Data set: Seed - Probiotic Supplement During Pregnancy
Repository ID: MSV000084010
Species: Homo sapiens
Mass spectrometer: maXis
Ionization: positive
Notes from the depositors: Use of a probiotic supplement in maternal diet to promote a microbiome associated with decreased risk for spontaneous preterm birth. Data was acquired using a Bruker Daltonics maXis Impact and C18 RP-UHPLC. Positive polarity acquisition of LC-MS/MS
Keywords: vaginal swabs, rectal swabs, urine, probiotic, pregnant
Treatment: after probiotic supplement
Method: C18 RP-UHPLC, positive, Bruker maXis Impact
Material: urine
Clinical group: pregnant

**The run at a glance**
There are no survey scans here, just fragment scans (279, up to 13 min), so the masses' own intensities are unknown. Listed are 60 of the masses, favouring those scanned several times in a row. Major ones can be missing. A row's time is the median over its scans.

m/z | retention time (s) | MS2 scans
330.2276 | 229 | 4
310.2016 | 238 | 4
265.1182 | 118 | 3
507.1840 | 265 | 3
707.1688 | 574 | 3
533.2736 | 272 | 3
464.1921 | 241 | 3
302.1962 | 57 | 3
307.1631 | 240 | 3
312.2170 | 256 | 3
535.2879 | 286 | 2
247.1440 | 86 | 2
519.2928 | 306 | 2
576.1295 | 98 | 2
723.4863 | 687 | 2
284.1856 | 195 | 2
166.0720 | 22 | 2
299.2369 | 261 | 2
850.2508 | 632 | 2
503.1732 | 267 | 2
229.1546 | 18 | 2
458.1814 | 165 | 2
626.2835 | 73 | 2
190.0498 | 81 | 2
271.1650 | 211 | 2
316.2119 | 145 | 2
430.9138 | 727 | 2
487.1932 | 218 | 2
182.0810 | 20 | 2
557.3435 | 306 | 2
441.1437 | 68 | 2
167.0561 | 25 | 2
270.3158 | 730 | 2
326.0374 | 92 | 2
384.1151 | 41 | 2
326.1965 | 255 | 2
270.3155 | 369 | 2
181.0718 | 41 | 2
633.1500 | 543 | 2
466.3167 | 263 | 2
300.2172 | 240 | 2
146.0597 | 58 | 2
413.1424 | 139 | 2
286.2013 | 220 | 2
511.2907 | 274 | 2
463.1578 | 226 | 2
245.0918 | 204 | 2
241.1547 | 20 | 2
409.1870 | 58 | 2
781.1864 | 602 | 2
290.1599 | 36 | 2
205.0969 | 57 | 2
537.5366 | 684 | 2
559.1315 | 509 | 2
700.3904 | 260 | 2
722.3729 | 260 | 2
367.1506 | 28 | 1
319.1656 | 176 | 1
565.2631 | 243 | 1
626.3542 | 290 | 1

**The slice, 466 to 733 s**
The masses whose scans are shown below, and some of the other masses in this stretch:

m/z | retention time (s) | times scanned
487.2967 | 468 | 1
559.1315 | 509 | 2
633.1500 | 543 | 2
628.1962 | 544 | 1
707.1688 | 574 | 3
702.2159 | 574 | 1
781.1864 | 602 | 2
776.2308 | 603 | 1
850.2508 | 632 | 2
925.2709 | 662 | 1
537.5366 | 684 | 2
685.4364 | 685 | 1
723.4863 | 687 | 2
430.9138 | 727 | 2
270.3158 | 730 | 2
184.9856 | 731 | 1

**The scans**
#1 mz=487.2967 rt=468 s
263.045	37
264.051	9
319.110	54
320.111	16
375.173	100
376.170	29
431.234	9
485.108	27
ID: [M+H]+ of C29H43O4P; best candidate, uncertain: CC(C)(C)c1cc2c(c(C(C)(C)C)c1)OP(=O)(O)Oc1c(cc(C(C)(C)C)cc1C(C)(C)C)C2. Class: Organic phosphoric acids and derivatives.
Annotated peaks: 431.234: C25H36O4P+ | 375.173: C21H28O4P+ | 319.110: C17H20O4P+ | 263.045: C13H12O4P+
Possible structures for C29H43O4P [M+H]+ (probability): CC(C)(C)c1cc2c(c(C(C)(C)C)c1)OP(=O)(O)Oc1c(cc(C(C)(C)C)cc1C(C)(C)C)C2 58% | not listed 42%

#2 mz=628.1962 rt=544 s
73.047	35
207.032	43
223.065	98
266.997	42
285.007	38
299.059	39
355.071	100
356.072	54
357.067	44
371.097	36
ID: Reads as siloxane background ion.

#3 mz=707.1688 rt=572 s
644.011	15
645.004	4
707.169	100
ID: Reads as siloxane background ion. A better scan would help confirm this.

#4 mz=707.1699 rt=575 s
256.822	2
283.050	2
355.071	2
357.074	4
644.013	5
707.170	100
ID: Reads as siloxane background ion. A better scan would help confirm this.

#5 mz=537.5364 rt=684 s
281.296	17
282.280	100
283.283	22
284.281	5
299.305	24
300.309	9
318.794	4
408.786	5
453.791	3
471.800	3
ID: Ion formula C34H69N2O2+; adduct and structure open. A better scan would help confirm this.

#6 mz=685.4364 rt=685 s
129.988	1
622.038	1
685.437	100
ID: Ion formula C42H63NaO4P+; adduct and structure open. This ion alone may not settle the call.

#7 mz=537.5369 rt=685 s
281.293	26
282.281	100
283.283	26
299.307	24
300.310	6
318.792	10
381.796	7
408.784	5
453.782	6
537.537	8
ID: Ion formula C34H69N2O2+; adduct and structure open. A better scan would help confirm this.

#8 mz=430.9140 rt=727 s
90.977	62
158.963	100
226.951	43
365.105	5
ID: Reads as salt cluster ion.

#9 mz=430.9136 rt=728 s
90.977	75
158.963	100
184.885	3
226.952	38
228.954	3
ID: Reads as salt cluster ion.

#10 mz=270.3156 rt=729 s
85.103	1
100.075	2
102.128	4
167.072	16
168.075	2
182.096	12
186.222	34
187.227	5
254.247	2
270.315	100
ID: Tentative composition C18H40N+. Class: Organonitrogen compounds.
Annotated peaks: 270.315: C18H40N+ precursor | 186.222: C12H28N+ | 102.128: C6H16N+

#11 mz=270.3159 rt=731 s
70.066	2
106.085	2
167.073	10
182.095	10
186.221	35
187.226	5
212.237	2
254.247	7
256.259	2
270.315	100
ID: Tentative composition C18H40N+. Class: Organonitrogen compounds.
Annotated peaks: 270.315: C18H40N+ precursor | 212.237: C14H30N+ | 186.221: C12H28N+

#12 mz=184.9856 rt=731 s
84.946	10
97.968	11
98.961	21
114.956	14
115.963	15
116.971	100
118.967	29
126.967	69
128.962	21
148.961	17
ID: Reads as inorganic or metal-containing ion.

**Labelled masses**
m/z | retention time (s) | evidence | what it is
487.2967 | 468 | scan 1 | tentatively CC(C)(C)c1cc2c(c(C(C)(C)C)c1)OP(=O)(O)Oc1c(cc(C(C)(C)C)cc1C(C)(C)C)C2, C29H43O4P [M+H]+, usually a lab contaminant
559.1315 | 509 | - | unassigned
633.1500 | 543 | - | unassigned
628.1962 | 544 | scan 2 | probably a siloxane background ion
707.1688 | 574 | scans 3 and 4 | probably a siloxane background ion
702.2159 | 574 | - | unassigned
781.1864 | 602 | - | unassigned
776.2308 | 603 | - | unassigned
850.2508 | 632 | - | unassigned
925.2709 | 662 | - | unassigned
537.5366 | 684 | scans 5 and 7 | probably C34H69N2O2+
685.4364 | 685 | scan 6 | probably C42H63NaO4P+
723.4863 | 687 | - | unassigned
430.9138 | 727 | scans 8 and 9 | probably a salt cluster ion
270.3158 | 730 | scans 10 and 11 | tentatively C18H40N+
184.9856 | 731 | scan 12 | probably an inorganic or metal-containing ion